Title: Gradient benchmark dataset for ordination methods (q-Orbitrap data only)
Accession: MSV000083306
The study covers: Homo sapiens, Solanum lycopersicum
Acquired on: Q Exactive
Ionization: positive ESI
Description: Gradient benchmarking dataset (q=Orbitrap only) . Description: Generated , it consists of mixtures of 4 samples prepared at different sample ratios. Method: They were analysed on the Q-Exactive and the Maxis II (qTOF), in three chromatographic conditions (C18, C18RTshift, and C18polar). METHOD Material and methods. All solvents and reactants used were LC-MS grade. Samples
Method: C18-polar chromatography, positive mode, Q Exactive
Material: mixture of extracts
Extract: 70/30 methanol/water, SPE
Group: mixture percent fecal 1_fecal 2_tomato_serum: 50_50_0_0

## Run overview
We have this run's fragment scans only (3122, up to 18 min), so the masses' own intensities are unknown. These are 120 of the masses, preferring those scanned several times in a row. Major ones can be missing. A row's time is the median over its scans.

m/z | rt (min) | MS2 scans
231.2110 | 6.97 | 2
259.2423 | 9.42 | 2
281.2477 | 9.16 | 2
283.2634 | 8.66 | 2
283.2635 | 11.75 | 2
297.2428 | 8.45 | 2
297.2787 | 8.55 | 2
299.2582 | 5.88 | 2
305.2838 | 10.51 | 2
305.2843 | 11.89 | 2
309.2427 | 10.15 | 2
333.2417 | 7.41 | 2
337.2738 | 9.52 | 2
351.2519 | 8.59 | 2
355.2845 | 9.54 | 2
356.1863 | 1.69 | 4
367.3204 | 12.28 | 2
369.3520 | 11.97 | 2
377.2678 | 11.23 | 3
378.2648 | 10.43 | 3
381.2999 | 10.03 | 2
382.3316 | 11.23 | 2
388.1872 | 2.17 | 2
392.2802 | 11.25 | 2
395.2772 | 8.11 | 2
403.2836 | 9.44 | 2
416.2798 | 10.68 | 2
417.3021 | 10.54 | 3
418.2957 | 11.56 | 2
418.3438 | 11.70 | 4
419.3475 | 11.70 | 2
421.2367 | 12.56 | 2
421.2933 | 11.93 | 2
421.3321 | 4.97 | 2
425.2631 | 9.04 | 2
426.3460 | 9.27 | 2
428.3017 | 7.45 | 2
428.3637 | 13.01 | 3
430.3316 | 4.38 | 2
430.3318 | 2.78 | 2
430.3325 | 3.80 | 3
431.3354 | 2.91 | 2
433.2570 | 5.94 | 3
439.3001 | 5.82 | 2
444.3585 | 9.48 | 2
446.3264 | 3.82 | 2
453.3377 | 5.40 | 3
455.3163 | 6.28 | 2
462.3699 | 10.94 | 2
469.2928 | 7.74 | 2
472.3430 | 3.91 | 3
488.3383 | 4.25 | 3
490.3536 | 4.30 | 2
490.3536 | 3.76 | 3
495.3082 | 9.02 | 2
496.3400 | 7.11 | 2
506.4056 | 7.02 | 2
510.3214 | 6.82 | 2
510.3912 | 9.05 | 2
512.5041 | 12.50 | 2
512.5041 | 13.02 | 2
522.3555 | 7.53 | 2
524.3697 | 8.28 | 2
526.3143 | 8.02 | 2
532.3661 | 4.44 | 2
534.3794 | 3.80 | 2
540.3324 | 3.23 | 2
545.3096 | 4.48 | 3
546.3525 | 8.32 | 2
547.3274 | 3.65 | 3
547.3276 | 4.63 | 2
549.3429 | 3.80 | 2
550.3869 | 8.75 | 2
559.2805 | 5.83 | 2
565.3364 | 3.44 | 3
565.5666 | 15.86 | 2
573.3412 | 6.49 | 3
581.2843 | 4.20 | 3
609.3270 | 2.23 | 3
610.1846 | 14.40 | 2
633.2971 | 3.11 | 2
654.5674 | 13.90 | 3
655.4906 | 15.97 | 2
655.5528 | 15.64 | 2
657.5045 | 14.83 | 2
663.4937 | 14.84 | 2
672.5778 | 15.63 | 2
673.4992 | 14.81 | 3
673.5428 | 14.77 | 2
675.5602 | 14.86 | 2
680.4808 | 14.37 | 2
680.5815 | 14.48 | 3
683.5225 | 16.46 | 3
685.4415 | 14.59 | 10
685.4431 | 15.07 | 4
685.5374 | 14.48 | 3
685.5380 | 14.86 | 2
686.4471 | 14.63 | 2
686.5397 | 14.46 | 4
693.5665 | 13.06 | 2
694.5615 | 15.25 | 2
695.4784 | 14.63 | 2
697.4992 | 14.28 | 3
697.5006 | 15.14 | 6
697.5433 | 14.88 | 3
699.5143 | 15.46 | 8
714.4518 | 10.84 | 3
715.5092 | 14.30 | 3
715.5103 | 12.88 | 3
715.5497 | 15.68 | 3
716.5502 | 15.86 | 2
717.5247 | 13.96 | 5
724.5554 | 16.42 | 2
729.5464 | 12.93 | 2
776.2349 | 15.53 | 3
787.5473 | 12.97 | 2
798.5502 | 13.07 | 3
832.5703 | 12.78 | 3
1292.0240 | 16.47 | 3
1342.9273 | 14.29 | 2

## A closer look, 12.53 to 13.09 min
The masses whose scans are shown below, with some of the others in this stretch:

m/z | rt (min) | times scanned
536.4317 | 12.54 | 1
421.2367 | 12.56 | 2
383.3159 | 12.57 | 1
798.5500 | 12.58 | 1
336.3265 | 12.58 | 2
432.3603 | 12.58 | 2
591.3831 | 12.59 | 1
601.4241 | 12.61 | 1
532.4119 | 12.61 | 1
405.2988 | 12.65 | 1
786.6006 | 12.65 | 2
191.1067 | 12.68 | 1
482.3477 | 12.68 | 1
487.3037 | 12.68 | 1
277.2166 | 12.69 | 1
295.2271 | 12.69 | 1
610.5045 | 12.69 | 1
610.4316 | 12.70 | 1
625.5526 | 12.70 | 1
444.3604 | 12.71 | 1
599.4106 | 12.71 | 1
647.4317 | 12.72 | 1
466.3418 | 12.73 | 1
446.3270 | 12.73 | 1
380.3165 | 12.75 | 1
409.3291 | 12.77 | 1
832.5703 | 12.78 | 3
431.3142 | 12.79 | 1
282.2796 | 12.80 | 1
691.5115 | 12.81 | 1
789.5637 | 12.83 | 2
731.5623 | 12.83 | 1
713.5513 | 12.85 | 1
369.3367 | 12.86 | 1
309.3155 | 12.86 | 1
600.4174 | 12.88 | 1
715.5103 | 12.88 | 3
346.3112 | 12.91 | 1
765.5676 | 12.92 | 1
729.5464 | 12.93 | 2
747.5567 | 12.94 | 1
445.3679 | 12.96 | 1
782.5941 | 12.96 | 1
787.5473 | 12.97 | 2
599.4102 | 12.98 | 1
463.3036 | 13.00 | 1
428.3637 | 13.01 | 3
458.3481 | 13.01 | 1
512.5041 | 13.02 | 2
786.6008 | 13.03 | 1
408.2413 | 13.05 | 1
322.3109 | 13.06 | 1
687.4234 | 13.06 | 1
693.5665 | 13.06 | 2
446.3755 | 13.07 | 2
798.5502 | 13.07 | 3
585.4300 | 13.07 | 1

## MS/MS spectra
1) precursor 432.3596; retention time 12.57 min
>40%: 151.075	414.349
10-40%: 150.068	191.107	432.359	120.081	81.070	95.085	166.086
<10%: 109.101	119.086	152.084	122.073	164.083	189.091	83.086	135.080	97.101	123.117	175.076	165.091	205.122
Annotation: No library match. Candidate ion formulas, none certain: C26H46N3O2+ 0.85. Top candidate: [M+H]+ of C26H45N3O2. If C26H46N3O2+: assigned ions: 414.349 C26H44N3O+, 191.107 C12H15O2+, 151.075 C9H11O2+, 120.081 C8H10N+, 95.085 C7H11+, 81.070 C6H9+. Precursor loses H2O to 414.349.

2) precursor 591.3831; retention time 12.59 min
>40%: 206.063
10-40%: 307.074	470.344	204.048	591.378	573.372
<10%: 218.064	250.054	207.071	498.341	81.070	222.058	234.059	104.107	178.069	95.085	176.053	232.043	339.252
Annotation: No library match. Candidate ion formulas, none certain: C33H55N2O5S+ 0.25; C27H56N2NaO10+ 0.11. Precursor loses H2O to 573.372.

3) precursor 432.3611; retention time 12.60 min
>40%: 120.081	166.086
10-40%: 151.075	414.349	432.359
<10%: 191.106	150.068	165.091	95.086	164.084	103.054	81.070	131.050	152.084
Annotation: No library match. Candidate ion formulas, none certain: C25H51ClNO2+ 0.40. Precursor loses H2O to 414.349. Fragments with one fitting formula: 120.081 C8H10N+.

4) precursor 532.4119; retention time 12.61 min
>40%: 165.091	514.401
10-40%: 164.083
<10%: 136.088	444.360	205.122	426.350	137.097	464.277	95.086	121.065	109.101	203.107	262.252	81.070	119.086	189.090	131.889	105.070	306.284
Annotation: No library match. Candidate ion formulas, none certain: C31H54N3O4+ 0.89. Top candidate: [M+H]+ of C31H53N3O4. Precursor loses H2O to 514.401. Fragments with one fitting formula: 137.097 C9H13O+.

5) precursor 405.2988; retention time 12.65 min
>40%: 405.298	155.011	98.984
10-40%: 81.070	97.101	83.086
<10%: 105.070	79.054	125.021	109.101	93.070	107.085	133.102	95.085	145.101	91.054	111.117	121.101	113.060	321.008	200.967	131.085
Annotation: Ion formula probably C23H42NaO4+. Another ion of the same compound would help confirm this. Estimated probability 0.74.

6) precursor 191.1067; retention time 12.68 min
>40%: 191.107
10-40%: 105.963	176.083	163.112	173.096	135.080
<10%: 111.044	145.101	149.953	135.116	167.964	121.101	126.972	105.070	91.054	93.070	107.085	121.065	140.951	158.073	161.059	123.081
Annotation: Assigned product ions: 173.096 C12H13O+, 163.112 C11H15O+, 135.080 C9H11O+, 111.044 C6H7O2+. Ion C12H15O2+, likely [M+H]+ of C12H14O2; structure open. Estimated probability 0.72.

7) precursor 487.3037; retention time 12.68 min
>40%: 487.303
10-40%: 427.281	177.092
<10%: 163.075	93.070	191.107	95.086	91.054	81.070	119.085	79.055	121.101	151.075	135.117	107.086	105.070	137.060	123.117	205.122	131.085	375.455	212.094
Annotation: Fragment formulas: 427.281 C25H40NaO4+, 177.092 C11H13O2+, 163.075 C10H11O2+, 93.070 C7H9+. Ion formula probably C27H44NaO6+. Estimated probability 0.79.

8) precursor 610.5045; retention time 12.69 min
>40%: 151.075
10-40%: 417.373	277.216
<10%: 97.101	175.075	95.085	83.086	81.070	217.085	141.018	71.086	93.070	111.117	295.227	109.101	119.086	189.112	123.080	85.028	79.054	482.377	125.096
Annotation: Ion formula probably C36H68NO6+. Estimated probability 0.69.

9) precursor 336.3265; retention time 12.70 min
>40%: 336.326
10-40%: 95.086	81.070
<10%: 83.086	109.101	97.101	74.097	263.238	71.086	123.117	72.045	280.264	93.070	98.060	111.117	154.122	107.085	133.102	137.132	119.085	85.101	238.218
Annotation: Tentatively the lipid FA 18:2 amide of isobutylamine (C22H41NO, [M+H]+). Estimated probability 0.54.

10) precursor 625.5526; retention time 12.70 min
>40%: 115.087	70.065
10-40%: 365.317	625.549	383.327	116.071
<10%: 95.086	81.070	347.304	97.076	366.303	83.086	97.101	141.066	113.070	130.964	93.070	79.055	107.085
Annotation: Assigned product ions: 115.087 C5H11N2O+, 70.065 C4H8N+. Ion C37H73N2O5+, likely [M+H]+ of C37H72N2O5; structure open. Estimated probability 0.98. Class: Carboxylic acids and derivatives.
Chance of each structure for C37H72N2O5 [M+H]+: Ornithine-containing lipid, CC(C)CCCCCCCCCCCC(=O)OC(CCCCCCCCCCCC(C)C)CC(=O)NC(CCCN)C(=O)O, p=0.19; CCCCCCCCCCCCCCC(CC(=O)NC(CCCN)C(=O)O)OC(=O)CCCCCCCCCCCC(C)C (in silico), p=0.05; other, p=0.76

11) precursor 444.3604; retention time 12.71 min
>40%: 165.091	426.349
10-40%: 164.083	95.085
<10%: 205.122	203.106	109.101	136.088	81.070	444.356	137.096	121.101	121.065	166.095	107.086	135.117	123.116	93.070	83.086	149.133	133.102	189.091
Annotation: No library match. Candidate ion formulas, none certain: C25H51NO3P+ 0.35; C27H46N3O2+ 0.16. Precursor loses H2O to 426.349. Fragments with one fitting formula: 137.096 C9H13O+, 109.101 C8H13+, 95.085 C7H11+, 81.070 C6H9+.

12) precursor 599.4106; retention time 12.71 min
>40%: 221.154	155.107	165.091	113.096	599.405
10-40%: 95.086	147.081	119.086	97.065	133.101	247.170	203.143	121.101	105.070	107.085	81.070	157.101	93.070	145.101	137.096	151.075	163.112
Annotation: Ion formula probably C40H55O4+. This scan alone may not settle the call. Estimated probability 0.79.

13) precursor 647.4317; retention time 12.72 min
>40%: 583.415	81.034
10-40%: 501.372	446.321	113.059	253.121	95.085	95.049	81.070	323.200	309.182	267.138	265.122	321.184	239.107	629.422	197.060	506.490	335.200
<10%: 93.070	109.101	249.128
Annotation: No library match. Formula: undetermined. Precursor loses H2O to 629.422, CH2O2 + H2O to 583.415, C6H10O4 to 501.372. Fragments with one fitting formula: 113.059 C6H9O2+, 95.085 C7H11+, 95.049 C6H7O+, 81.070 C6H9+, 81.034 C5H5O+.

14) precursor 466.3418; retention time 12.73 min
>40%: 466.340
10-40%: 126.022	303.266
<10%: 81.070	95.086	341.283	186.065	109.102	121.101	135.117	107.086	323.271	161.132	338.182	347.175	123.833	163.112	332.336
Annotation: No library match. Formula: undetermined. Fragments with one fitting formula: 161.132 C12H17+, 109.102 C8H13+, 107.086 C8H11+, 95.086 C7H11+, 81.070 C6H9+.

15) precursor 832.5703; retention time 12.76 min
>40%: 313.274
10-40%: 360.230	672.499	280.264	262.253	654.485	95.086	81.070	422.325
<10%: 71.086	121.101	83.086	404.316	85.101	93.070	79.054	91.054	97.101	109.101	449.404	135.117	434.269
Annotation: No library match. Formula: undetermined. Fragments with one fitting formula: 95.086 C7H11+, 85.101 C6H13+, 83.086 C6H11+, 81.070 C6H9+, 71.086 C5H11+.

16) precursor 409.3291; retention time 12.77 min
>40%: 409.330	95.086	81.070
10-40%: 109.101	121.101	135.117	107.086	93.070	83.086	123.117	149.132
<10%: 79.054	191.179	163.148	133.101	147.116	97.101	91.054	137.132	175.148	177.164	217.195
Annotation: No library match. Candidate ion formulas, none certain: C23H46NaO4+ 0.11. Fragments with one fitting formula: 109.101 C8H13+, 107.086 C8H11+, 95.086 C7H11+, 93.070 C7H9+, 81.070 C6H9+.

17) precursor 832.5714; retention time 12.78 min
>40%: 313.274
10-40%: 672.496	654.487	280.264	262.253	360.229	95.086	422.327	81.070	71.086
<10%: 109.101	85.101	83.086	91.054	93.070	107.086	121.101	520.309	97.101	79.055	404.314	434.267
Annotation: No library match. Formula: undetermined. Fragments with one fitting formula: 109.101 C8H13+, 95.086 C7H11+, 85.101 C6H13+, 81.070 C6H9+, 71.086 C5H11+.

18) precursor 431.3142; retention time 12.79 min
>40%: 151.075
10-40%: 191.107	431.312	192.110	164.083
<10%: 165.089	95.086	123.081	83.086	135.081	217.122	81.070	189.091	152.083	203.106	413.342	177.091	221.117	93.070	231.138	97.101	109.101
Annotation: Ion formula probably C25H44NaO4+. Another ion of the same compound would help confirm this. Estimated probability 0.68.

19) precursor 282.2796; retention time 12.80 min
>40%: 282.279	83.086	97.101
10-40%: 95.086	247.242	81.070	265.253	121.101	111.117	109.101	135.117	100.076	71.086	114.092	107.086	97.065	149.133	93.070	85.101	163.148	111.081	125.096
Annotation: Tentatively the lipid FA 18:1 amide (C18H35NO, [M+H]+). Estimated probability 0.52.

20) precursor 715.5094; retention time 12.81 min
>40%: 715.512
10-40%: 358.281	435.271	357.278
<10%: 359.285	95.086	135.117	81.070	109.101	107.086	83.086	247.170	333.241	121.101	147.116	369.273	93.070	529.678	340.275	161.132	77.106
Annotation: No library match. Formula: undetermined. Fragments with one fitting formula: 109.101 C8H13+, 107.086 C8H11+, 95.086 C7H11+, 83.086 C6H11+, 81.070 C6H9+.

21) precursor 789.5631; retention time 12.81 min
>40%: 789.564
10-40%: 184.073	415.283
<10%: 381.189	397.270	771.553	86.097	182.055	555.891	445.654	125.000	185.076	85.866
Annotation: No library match. Formula: undetermined. Precursor loses H2O to 771.553. Fragments with one fitting formula: 86.097 C5H12N+.

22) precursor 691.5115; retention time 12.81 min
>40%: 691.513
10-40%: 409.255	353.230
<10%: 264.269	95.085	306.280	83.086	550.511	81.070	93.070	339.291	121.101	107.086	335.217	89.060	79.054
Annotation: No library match. Formula: undetermined. Fragments with one fitting formula: 107.086 C8H11+, 95.085 C7H11+, 93.070 C7H9+, 83.086 C6H11+, 81.070 C6H9+.

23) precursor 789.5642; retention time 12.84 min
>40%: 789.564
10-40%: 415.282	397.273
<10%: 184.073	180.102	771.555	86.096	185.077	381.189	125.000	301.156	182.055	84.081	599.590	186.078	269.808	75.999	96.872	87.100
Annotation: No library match. Formula: undetermined. Precursor loses H2O to 771.555. Fragments with one fitting formula: 86.096 C5H12N+, 84.081 C5H10N+.

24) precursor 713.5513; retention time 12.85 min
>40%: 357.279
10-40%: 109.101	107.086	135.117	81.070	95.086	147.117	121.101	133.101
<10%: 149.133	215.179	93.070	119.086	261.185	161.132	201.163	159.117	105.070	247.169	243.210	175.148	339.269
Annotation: The ion at 357.279 would be the monomer if this is a proton-bound dimer. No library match. Candidate ion formulas, none certain: C48H73O4+ 0.68. Top candidate: [M+H]+ of C48H72O4. Fragments with one fitting formula: 147.117 C11H15+, 109.101 C8H13+, 107.086 C8H11+, 95.086 C7H11+, 81.070 C6H9+.

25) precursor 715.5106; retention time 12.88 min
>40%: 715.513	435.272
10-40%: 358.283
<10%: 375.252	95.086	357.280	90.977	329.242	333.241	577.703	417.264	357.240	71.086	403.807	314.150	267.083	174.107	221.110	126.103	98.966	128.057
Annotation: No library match. Formula: undetermined. Fragments with one fitting formula: 95.086 C7H11+, 71.086 C5H11+.

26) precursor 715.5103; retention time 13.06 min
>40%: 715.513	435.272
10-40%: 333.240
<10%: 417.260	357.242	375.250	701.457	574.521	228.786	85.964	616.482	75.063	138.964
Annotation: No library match. Candidate ion formulas, none certain: C41H72NaO8+ 0.10.

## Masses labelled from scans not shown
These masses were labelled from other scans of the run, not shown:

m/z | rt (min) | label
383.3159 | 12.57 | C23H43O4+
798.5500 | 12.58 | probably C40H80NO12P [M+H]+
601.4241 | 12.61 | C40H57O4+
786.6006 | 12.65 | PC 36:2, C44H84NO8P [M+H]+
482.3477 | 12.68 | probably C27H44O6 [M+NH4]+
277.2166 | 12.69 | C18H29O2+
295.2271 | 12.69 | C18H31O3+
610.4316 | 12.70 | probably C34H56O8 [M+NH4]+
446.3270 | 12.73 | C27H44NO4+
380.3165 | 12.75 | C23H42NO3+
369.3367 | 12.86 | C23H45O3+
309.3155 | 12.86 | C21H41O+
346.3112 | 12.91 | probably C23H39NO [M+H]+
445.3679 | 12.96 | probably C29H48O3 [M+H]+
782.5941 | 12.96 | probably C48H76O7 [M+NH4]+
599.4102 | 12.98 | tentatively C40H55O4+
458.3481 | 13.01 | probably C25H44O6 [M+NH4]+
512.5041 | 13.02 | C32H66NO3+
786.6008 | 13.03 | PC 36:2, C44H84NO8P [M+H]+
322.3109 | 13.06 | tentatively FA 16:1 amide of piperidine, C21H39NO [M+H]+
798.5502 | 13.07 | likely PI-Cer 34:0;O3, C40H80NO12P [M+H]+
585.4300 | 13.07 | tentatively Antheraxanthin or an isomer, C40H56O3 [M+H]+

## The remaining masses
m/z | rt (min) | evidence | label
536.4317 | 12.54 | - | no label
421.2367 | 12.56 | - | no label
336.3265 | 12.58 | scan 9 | tentatively FA 18:2 amide of isobutylamine, C22H41NO [M+H]+
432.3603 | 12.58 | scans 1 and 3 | no label
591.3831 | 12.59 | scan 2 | no label
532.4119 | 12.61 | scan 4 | no label
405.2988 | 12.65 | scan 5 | tentatively C23H42NaO4+
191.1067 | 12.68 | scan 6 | probably C12H14O2 [M+H]+
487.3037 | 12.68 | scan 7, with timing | probably [M+Na]+ of the molecule that gives 482.3477 (C27H44O6)
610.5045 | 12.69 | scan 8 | tentatively C36H68NO6+
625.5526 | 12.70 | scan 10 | probably C37H72N2O5 [M+H]+
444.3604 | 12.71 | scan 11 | no label
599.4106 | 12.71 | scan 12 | tentatively C40H55O4+
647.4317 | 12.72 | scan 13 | no label
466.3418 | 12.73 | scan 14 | no label
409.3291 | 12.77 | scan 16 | no label
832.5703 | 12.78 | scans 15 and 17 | no label
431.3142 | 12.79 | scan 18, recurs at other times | tentatively C25H44NaO4+ (perhaps background, or a peak's tail)
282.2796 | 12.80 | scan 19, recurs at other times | tentatively FA 18:1 amide, C18H35NO [M+H]+, usually a lab contaminant (perhaps background, or a peak's tail)
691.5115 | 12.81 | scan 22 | no label
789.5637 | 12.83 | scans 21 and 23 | no label
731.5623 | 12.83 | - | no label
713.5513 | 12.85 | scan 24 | no label
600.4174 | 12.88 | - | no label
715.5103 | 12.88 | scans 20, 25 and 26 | no label
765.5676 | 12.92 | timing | probably [M+H]+ of the molecule that gives 782.5941 (C48H76O7)
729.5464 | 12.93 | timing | probably [M+H-2H2O]+ of the molecule that gives 782.5941 (C48H76O7)
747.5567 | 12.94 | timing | probably [M+H-H2O]+ of the molecule that gives 782.5941 (C48H76O7)
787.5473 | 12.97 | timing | probably [M+Na]+ of the molecule that gives 782.5941 (C48H76O7)
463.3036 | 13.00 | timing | probably [M+Na]+ of the molecule that gives 458.3481 (C25H44O6)
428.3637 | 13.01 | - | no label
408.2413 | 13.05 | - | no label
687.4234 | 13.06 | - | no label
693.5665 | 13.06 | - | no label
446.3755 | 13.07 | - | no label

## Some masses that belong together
- At 12.68 min, 2 masses probably come from one molecule, C27H44O6: 482.3477 [M+NH4]+ and 487.3037 [M+Na]+.
- At 12.96 min, 5 masses probably come from one molecule, C48H76O7: 782.5941 [M+NH4]+, 765.5676 [M+H]+, 787.5473 [M+Na]+, 747.5567 [M+H-H2O]+ and 729.5464 [M+H-2H2O]+.
- At 13.01 min, 2 masses probably come from one molecule, C25H44O6: 458.3481 [M+NH4]+ and 463.3036 [M+Na]+.